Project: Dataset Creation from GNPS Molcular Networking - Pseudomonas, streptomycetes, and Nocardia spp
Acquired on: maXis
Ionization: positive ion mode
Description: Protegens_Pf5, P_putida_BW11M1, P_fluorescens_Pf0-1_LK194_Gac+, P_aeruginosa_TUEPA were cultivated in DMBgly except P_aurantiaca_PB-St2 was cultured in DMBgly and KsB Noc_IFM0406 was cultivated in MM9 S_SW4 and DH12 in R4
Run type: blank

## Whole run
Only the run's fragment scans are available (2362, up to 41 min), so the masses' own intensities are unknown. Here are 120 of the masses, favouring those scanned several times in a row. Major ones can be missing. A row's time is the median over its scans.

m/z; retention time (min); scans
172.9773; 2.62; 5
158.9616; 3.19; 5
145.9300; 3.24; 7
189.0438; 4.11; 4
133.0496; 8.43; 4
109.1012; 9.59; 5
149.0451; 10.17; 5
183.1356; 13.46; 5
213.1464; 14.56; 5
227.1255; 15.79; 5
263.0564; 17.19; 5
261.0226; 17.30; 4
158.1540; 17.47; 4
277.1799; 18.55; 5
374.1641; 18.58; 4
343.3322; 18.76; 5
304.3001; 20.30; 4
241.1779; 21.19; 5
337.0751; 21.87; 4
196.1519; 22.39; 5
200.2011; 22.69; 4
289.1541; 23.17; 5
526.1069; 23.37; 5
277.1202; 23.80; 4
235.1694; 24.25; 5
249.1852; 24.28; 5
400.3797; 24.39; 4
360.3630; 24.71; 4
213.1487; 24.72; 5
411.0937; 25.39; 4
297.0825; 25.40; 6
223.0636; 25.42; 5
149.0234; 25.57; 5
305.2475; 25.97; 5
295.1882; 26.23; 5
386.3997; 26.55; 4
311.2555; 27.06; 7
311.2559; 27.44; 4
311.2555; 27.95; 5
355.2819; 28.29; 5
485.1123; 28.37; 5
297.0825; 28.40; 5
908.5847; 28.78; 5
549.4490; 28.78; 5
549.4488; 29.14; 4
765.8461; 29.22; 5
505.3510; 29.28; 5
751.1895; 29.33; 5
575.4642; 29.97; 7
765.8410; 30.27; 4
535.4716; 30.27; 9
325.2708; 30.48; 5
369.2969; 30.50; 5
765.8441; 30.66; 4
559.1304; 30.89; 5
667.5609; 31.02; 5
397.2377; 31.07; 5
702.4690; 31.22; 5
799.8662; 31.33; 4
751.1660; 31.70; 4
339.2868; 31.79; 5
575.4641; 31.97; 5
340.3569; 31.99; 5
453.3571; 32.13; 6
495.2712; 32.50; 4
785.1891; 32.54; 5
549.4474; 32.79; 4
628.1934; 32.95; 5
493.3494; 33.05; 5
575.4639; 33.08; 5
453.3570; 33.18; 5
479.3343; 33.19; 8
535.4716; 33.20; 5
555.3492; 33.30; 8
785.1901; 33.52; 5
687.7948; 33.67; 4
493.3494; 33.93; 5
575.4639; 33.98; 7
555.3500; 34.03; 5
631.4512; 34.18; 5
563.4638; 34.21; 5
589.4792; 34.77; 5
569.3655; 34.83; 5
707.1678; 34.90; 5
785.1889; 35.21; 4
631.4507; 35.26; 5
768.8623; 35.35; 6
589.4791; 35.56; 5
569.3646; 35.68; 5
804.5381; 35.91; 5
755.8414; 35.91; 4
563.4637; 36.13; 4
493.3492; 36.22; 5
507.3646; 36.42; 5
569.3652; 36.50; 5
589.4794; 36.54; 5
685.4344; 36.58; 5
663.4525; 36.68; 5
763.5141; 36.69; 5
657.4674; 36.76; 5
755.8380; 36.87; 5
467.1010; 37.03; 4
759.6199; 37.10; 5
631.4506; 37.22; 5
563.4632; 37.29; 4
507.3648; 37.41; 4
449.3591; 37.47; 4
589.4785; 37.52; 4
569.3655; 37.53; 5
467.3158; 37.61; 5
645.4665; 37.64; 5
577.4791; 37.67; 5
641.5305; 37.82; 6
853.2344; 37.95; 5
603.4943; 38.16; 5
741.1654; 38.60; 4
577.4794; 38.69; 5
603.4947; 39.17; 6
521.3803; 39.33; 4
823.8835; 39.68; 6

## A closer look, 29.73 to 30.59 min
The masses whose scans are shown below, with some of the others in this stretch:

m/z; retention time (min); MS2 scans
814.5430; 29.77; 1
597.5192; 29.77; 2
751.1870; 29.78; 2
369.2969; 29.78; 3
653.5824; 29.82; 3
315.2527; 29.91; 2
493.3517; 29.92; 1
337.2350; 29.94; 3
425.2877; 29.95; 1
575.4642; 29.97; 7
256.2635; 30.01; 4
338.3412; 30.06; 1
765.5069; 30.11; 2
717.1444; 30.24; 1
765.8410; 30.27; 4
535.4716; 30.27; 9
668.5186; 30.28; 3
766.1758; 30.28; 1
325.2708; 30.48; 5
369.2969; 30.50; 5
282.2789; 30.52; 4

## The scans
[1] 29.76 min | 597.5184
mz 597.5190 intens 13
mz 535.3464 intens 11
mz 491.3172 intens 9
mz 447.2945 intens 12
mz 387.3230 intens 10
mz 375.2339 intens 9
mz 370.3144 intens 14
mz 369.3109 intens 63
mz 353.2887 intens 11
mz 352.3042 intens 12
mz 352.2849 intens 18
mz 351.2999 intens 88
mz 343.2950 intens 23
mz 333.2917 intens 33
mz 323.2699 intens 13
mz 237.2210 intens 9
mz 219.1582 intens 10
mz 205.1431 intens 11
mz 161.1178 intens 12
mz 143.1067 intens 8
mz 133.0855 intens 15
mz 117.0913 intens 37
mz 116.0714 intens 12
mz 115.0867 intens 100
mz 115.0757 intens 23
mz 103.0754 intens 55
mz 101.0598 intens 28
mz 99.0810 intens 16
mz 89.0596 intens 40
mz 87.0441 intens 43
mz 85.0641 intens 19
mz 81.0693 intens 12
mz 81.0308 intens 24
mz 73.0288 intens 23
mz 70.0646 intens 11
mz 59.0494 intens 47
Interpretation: Ion C35H69N2O5+, likely [M+H]+ of C35H68N2O5; structure open. Confidence 0.98. Likely class: Carboxylic acids and derivatives.
Peak formulas, by exact mass: 59.0494: C3H7O+; 70.0646: C4H8N+; 73.0288: C3H5O2+; 81.0693: C6H9+; 85.0641: C5H9O+; 87.0441: C4H7O2+; 99.0810: C6H11O+; 101.0598: C5H9O2+; 103.0754: C5H11O2+; 115.0757: C6H11O2+; 115.0867: C5H11N2O+; 116.0714: C5H10NO2+; 117.0913: C6H13O2+; 143.1067: C8H15O2+; 161.1178: C8H17O3+; 205.1431: C10H21O4+; 219.1582: C11H23O4+; 237.2210: C16H29O+; 323.2699: C19H35N2O2+; 343.2950: C19H39N2O3+; 351.2999: C21H39N2O2+; 352.2849: C21H38NO3+; 369.3109: C21H41N2O3+; 387.3230: C21H43N2O4+; 597.5190: C35H69N2O5+ precursor

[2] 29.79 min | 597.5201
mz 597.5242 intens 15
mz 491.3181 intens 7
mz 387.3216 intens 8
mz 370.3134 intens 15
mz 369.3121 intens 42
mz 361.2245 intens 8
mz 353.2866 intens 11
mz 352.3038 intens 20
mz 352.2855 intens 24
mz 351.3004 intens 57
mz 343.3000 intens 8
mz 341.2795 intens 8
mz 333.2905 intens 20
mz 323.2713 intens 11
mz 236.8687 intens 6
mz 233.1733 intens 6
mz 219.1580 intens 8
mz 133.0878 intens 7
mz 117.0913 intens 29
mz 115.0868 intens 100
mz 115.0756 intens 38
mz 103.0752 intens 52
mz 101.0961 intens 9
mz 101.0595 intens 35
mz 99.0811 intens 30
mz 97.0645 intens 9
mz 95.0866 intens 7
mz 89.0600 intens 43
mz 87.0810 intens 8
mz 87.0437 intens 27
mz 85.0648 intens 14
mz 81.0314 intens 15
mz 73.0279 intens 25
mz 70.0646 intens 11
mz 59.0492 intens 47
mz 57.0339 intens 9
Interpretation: Ion C35H69N2O5+, likely [M+H]+ of C35H68N2O5; structure open. Confidence 0.98. Likely class: Carboxylic acids and derivatives.
Peak formulas, by exact mass: 57.0339: C3H5O+; 59.0492: C3H7O+; 70.0646: C4H8N+; 73.0279: C3H5O2+; 85.0648: C5H9O+; 87.0437: C4H7O2+; 87.0810: C5H11O+; 95.0866: C7H11+; 97.0645: C6H9O+; 99.0811: C6H11O+; 101.0595: C5H9O2+; 101.0961: C6H13O+; 103.0752: C5H11O2+; 115.0756: C6H11O2+; 115.0868: C5H11N2O+; 219.1580: C11H23O4+; 233.1733: C12H25O4+; 341.2795: C19H37N2O3+; 343.3000: C19H39N2O3+; 351.3004: C21H39N2O2+; 352.2855: C21H38NO3+; 369.3121: C21H41N2O3+; 387.3216: C21H43N2O4+; 597.5242: C35H69N2O5+ precursor

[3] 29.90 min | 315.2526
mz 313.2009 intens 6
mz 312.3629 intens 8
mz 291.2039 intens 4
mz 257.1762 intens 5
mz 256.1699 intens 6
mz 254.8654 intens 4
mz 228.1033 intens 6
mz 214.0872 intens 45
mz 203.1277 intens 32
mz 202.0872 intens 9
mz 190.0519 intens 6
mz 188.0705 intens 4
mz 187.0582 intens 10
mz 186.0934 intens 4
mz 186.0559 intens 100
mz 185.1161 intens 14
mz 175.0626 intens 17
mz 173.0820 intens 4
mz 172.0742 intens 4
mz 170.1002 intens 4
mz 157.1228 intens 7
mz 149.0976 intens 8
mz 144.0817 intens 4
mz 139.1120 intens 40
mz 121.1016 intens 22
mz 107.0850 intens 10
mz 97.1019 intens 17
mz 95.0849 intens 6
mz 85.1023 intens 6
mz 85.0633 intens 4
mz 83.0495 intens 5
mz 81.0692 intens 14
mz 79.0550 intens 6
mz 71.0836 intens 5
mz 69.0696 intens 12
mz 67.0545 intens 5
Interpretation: Composition C18H35O4+; not identified further.

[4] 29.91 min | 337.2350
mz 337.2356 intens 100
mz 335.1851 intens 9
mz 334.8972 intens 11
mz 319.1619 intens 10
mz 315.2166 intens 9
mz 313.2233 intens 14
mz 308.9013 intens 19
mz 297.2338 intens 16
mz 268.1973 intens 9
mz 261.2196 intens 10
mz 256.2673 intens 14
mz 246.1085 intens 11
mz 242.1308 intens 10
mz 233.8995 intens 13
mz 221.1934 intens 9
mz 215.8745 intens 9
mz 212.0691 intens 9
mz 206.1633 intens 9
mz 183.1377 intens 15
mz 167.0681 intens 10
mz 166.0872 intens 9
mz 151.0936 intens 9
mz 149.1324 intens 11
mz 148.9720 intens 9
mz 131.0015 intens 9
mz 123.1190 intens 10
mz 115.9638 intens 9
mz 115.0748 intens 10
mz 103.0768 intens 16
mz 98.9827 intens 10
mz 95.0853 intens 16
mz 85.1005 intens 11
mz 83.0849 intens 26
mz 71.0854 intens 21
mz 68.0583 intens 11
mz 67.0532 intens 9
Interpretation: Ion formula probably C18H34NaO4+. This scan alone may not settle the call.

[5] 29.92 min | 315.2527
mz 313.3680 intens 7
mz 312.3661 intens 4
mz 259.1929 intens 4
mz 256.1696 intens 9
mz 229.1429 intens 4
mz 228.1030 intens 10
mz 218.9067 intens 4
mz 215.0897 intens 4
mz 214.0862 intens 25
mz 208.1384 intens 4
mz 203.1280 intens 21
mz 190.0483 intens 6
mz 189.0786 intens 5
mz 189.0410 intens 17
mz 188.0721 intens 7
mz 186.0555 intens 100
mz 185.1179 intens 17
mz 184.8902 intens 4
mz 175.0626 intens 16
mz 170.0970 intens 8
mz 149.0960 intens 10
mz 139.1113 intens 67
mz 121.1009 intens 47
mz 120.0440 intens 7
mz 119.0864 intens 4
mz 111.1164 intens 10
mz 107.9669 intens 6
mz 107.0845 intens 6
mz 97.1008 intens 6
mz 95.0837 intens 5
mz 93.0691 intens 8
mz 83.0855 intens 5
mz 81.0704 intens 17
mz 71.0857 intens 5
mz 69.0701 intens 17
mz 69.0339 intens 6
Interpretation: Composition C18H35O4+; not identified further. Confidence 0.98. Likely class: Fatty Acyls.
Ranked candidates for C18H34O4 [M+H]+: Dibutyl sebacate, CCCCOC(=O)CCCCCCCCC(=O)OCCCC: 0.34; 10-octoxy-10-oxodecanoic acid, CCCCCCCCOC(=O)CCCCCCCCC(=O)O: 0.03; something else: 0.63
Peak formulas, by exact mass: 69.0339: C4H5O+; 69.0701: C5H9+; 71.0857: C5H11+; 81.0704: C6H9+; 83.0855: C6H11+; 93.0691: C7H9+; 97.1008: C7H13+; 107.0845: C8H11+; 111.1164: C8H15+; 121.1009: C9H13+; 139.1113: C9H15O+; 149.0960: C10H13O+; 185.1179: C10H17O3+; 203.1280: C10H19O4+; 259.1929: C14H27O4+ (C4H8 lost)

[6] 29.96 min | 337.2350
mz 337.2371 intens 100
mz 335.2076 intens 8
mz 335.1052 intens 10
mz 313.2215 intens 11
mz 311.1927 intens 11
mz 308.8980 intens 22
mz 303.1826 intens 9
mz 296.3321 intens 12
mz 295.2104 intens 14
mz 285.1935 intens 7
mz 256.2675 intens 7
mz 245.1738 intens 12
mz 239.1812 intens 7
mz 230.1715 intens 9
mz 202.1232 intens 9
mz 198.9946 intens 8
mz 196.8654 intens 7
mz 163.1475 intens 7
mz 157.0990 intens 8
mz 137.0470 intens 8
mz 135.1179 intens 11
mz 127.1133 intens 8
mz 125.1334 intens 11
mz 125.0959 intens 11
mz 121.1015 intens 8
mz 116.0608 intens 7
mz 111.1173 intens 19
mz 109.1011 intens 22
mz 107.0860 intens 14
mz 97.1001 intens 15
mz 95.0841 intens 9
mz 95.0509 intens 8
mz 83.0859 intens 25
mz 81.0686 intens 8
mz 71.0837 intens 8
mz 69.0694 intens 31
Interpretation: Composition C18H34NaO4+; not identified further. Another ion of the same compound would help confirm this. Confidence 0.96.
Peak formulas, by exact mass: 69.0694: C5H9+; 83.0859: C6H11+; 95.0509: C6H7O+; 97.1001: C7H13+; 107.0860: C8H11+; 109.1011: C8H13+; 111.1173: C8H15+; 121.1015: C9H13+; 125.0959: C8H13O+; 125.1334: C9H17+; 127.1133: C8H15O+; 135.1179: C10H15+; 245.1738: C13H25O4+ (C5H9Na lost); 337.2371: C18H34NaO4+ precursor

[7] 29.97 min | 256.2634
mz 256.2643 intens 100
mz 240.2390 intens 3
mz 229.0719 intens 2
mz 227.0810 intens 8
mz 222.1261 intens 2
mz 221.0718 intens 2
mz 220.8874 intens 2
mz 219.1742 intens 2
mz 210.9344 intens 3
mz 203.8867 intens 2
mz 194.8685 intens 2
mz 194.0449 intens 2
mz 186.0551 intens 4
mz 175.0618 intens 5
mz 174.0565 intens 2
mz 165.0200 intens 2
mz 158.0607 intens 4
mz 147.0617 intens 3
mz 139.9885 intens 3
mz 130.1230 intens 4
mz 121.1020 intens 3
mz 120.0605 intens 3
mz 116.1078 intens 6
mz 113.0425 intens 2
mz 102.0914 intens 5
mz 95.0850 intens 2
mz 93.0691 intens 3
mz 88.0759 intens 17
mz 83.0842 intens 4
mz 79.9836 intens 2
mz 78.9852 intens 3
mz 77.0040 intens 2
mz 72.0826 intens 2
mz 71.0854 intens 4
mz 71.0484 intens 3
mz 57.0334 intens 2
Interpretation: Ion formula probably C16H34NO+.

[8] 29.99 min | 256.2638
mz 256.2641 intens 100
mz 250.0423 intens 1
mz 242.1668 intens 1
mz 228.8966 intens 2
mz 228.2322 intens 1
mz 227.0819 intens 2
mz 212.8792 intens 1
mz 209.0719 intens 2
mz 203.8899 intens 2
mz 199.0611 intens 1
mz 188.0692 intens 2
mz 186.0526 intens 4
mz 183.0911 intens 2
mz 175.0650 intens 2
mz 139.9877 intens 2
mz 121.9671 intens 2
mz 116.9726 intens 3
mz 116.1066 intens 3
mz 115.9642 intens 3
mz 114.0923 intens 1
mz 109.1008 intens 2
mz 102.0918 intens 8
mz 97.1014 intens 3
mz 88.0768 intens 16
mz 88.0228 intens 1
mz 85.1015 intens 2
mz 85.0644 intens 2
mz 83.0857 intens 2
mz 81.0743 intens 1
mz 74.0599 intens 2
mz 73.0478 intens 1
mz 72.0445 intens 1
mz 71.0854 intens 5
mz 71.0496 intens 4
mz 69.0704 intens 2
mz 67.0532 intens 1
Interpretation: Tentatively Palmitamide, CCCCCCCCCCCCCCCC(N)=O or a related isomer (C16H33NO, [M+H]+). Confidence 0.69.
Ranked candidates for C16H33NO [M+H]+: Palmitamide, CCCCCCCCCCCCCCCC(N)=O: 0.25; something else: 0.75
Peak formulas, by exact mass: 67.0532: C5H7+; 69.0704: C5H9+; 71.0496: C4H7O+; 71.0854: C5H11+; 72.0445: C3H6NO+; 74.0599: C3H8NO+; 83.0857: C6H11+; 85.0644: C5H9O+; 85.1015: C6H13+; 88.0768: C4H10NO+; 97.1014: C7H13+; 102.0918: C5H12NO+; 109.1008: C8H13+; 114.0923: C6H12NO+; 116.1066: C6H14NO+; 228.2322: C14H30NO+ (C2H4 lost); 256.2641: C16H34NO+ precursor

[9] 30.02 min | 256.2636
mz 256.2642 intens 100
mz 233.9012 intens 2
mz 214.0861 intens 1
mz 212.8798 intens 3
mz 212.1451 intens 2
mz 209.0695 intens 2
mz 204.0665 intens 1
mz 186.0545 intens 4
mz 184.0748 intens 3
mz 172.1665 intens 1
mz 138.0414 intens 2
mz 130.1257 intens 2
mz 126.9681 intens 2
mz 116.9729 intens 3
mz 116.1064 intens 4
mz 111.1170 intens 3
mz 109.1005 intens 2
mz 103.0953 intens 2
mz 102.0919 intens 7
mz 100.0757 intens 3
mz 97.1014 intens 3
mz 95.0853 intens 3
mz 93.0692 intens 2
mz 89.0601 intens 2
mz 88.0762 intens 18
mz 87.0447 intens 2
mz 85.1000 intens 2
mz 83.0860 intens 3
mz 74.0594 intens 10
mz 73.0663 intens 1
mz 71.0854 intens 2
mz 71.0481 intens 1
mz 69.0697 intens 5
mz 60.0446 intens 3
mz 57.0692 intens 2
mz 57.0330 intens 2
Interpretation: [M+H]+ of C16H33NO; probably Palmitamide, CCCCCCCCCCCCCCCC(N)=O or a near isomer. Confidence 0.77. Likely class: Fatty Acyls.
Peak formulas, by exact mass: 57.0330: C3H5O+; 57.0692: C4H9+; 60.0446: C2H6NO+; 69.0697: C5H9+; 71.0481: C4H7O+; 71.0854: C5H11+; 73.0663: C4H9O+; 74.0594: C3H8NO+; 83.0860: C6H11+; 85.1000: C6H13+; 88.0762: C4H10NO+; 93.0692: C7H9+; 95.0853: C7H11+; 97.1014: C7H13+; 100.0757: C5H10NO+; 102.0919: C5H12NO+; 109.1005: C8H13+; 111.1170: C8H15+; 116.1064: C6H14NO+; 256.2642: C16H34NO+ precursor

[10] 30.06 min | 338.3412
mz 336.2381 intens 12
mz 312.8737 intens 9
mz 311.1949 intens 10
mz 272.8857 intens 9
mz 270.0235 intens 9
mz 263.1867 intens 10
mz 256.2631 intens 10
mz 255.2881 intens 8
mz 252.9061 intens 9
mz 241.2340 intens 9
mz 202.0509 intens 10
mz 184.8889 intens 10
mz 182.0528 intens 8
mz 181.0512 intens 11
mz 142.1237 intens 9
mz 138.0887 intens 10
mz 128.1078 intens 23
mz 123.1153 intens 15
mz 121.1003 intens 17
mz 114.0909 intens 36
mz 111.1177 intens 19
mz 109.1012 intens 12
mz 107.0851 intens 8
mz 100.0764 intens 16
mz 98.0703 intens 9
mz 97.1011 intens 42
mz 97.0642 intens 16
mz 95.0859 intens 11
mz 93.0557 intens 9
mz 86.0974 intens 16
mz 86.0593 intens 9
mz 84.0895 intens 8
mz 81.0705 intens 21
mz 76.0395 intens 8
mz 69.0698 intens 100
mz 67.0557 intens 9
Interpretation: Ion formula probably C22H44NO+. Confidence 0.86.
Peak formulas, by exact mass: 67.0557: C5H7+; 69.0698: C5H9+; 81.0705: C6H9+; 86.0593: C4H8NO+; 86.0974: C5H12N+; 95.0859: C7H11+; 97.0642: C6H9O+; 97.1011: C7H13+; 100.0764: C5H10NO+; 107.0851: C8H11+; 109.1012: C8H13+; 111.1177: C8H15+; 114.0909: C6H12NO+; 121.1003: C9H13+; 123.1153: C9H15+; 128.1078: C7H14NO+; 142.1237: C8H16NO+; 256.2631: C16H34NO+ (C6H10 lost)

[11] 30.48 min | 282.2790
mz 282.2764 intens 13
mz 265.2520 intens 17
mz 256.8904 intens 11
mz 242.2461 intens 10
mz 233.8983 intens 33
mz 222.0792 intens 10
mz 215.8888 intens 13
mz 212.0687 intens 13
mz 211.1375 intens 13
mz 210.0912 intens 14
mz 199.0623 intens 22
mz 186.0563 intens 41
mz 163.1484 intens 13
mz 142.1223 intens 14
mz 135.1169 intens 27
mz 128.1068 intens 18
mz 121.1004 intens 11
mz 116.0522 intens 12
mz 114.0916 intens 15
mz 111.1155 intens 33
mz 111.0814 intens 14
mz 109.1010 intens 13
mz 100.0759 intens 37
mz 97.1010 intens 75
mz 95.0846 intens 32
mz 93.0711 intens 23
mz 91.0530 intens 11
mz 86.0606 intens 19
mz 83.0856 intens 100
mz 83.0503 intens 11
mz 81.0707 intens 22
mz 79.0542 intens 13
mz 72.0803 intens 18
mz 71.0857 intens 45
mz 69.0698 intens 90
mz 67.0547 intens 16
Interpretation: A weak lead: FA 18:1 amide, C18H35NO, [M+H]+. Confidence 0.53.
Peak formulas, by exact mass: 67.0547: C5H7+; 69.0698: C5H9+; 71.0857: C5H11+; 72.0803: C4H10N+; 79.0542: C6H7+; 81.0707: C6H9+; 83.0503: C5H7O+; 83.0856: C6H11+; 86.0606: C4H8NO+; 91.0530: C7H7+; 93.0711: C7H9+; 95.0846: C7H11+; 97.1010: C7H13+; 100.0759: C5H10NO+; 109.1010: C8H13+; 111.0814: C7H11O+; 111.1155: C8H15+; 114.0916: C6H12NO+; 121.1004: C9H13+; 128.1068: C7H14NO+; 135.1169: C10H15+; 142.1223: C8H16NO+; 242.2461: C15H32NO+ (C3H4 lost); 265.2520: C18H33O+ (NH3 lost); 282.2764: C18H36NO+ precursor

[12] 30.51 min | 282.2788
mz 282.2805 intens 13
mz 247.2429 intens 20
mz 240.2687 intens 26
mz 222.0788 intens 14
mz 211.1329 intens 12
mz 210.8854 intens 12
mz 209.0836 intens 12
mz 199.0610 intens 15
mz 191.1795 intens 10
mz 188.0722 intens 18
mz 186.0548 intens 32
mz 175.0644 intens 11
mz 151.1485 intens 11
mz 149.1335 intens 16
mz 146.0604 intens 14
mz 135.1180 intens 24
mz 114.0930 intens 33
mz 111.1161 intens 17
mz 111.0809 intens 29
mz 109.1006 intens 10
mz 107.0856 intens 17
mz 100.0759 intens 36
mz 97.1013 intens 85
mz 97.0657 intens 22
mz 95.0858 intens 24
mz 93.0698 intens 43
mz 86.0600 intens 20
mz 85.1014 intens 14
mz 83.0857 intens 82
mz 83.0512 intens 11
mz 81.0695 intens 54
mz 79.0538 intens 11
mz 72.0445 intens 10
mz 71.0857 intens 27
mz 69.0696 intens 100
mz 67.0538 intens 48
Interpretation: Composition C18H36NO+; not identified further. This scan alone may not settle the call. Confidence 0.93.
Peak formulas, by exact mass: 67.0538: C5H7+; 69.0696: C5H9+; 71.0857: C5H11+; 72.0445: C3H6NO+; 79.0538: C6H7+; 81.0695: C6H9+; 83.0857: C6H11+; 85.1014: C6H13+; 86.0600: C4H8NO+; 93.0698: C7H9+; 95.0858: C7H11+; 97.0657: C6H9O+; 97.1013: C7H13+; 100.0759: C5H10NO+; 107.0856: C8H11+; 109.1006: C8H13+; 111.0809: C7H11O+; 111.1161: C8H15+; 114.0930: C6H12NO+; 135.1180: C10H15+; 149.1335: C11H17+; 151.1485: C11H19+; 240.2687: C16H34N+ (C2H2O lost); 247.2429: C18H31+ (H2O + NH3 lost); 282.2805: C18H36NO+ precursor

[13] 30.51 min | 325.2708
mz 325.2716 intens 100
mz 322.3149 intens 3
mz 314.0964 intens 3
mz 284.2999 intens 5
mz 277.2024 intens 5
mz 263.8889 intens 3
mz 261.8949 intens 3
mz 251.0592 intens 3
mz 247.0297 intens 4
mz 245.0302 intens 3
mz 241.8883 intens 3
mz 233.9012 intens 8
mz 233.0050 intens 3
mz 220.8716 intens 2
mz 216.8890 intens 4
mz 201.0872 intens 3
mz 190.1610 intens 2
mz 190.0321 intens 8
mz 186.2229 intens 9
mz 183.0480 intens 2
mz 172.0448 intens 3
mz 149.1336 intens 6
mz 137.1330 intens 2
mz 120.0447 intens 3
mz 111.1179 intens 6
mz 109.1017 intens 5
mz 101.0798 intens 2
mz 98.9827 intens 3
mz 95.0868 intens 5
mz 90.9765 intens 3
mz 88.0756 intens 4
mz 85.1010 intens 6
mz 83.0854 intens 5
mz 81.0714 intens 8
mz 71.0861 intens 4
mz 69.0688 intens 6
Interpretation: Ion formula probably C18H38NaO3+. Another ion of the same compound would help confirm this.

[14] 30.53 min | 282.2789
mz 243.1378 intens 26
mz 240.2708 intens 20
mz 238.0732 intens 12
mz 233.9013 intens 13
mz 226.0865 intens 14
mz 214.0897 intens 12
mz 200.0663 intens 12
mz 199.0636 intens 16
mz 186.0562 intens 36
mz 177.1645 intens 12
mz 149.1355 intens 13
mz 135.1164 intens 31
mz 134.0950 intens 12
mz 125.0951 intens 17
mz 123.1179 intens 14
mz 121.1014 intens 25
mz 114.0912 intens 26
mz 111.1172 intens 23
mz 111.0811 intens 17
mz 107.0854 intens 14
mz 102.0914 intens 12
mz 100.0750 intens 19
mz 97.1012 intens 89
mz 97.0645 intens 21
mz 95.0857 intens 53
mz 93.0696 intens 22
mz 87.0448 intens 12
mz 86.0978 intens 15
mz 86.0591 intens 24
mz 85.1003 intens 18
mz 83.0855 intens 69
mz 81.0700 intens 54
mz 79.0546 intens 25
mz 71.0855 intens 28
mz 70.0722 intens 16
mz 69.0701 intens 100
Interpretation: Composition C18H36NO+; not identified further. This scan alone may not settle the call. Confidence 0.92.
Peak formulas, by exact mass: 69.0701: C5H9+; 71.0855: C5H11+; 79.0546: C6H7+; 81.0700: C6H9+; 83.0855: C6H11+; 85.1003: C6H13+; 86.0591: C4H8NO+; 86.0978: C5H12N+; 93.0696: C7H9+; 95.0857: C7H11+; 97.0645: C6H9O+; 97.1012: C7H13+; 100.0750: C5H10NO+; 102.0914: C5H12NO+; 107.0854: C8H11+; 111.0811: C7H11O+; 111.1172: C8H15+; 114.0912: C6H12NO+; 121.1014: C9H13+; 123.1179: C9H15+; 125.0951: C8H13O+; 135.1164: C10H15+; 240.2708: C16H34N+ (C2H2O lost)

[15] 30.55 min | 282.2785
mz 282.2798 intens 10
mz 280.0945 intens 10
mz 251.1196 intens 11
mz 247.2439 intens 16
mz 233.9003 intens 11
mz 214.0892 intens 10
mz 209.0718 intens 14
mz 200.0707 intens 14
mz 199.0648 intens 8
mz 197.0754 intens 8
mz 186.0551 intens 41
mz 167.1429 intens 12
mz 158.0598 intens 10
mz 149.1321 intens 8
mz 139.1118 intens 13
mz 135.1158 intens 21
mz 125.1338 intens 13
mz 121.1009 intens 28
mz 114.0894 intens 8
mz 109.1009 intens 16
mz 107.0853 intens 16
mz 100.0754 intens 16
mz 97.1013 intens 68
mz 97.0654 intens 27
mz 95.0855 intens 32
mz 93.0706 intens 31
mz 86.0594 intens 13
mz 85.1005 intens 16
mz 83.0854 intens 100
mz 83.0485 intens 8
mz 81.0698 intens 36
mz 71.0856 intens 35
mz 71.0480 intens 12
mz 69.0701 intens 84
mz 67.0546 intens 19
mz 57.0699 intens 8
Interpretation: Ion C18H36NO+, likely [M+H]+ of C18H35NO; structure open. Confidence 0.71. Likely class: Fatty Acyls.
Peak formulas, by exact mass: 57.0699: C4H9+; 67.0546: C5H7+; 69.0701: C5H9+; 71.0480: C4H7O+; 71.0856: C5H11+; 81.0698: C6H9+; 83.0485: C5H7O+; 83.0854: C6H11+; 85.1005: C6H13+; 86.0594: C4H8NO+; 93.0706: C7H9+; 95.0855: C7H11+; 97.0654: C6H9O+; 97.1013: C7H13+; 100.0754: C5H10NO+; 107.0853: C8H11+; 109.1009: C8H13+; 121.1009: C9H13+; 125.1338: C9H17+; 135.1158: C10H15+; 139.1118: C9H15O+; 149.1321: C11H17+; 167.1429: C11H19O+; 247.2439: C18H31+ (H2O + NH3 lost); 282.2798: C18H36NO+ precursor

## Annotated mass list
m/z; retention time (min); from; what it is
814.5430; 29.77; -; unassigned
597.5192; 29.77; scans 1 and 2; probably C35H68N2O5 [M+H]+
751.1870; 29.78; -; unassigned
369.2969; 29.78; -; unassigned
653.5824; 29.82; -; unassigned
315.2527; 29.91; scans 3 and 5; probably C18H35O4+
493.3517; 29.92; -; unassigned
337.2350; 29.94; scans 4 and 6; tentatively C18H34NaO4+
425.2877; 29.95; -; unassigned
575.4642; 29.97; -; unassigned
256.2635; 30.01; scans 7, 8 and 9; likely Palmitamide or an isomer, C16H33NO [M+H]+, usually a lab contaminant
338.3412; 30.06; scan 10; tentatively C22H44NO+
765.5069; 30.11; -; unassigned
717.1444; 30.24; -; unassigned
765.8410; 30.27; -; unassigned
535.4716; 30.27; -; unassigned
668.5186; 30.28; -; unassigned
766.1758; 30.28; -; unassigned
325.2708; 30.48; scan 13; tentatively C18H38NaO3+
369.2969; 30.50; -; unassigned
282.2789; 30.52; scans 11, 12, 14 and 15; tentatively FA 18:1 amide, C18H35NO [M+H]+, usually a lab contaminant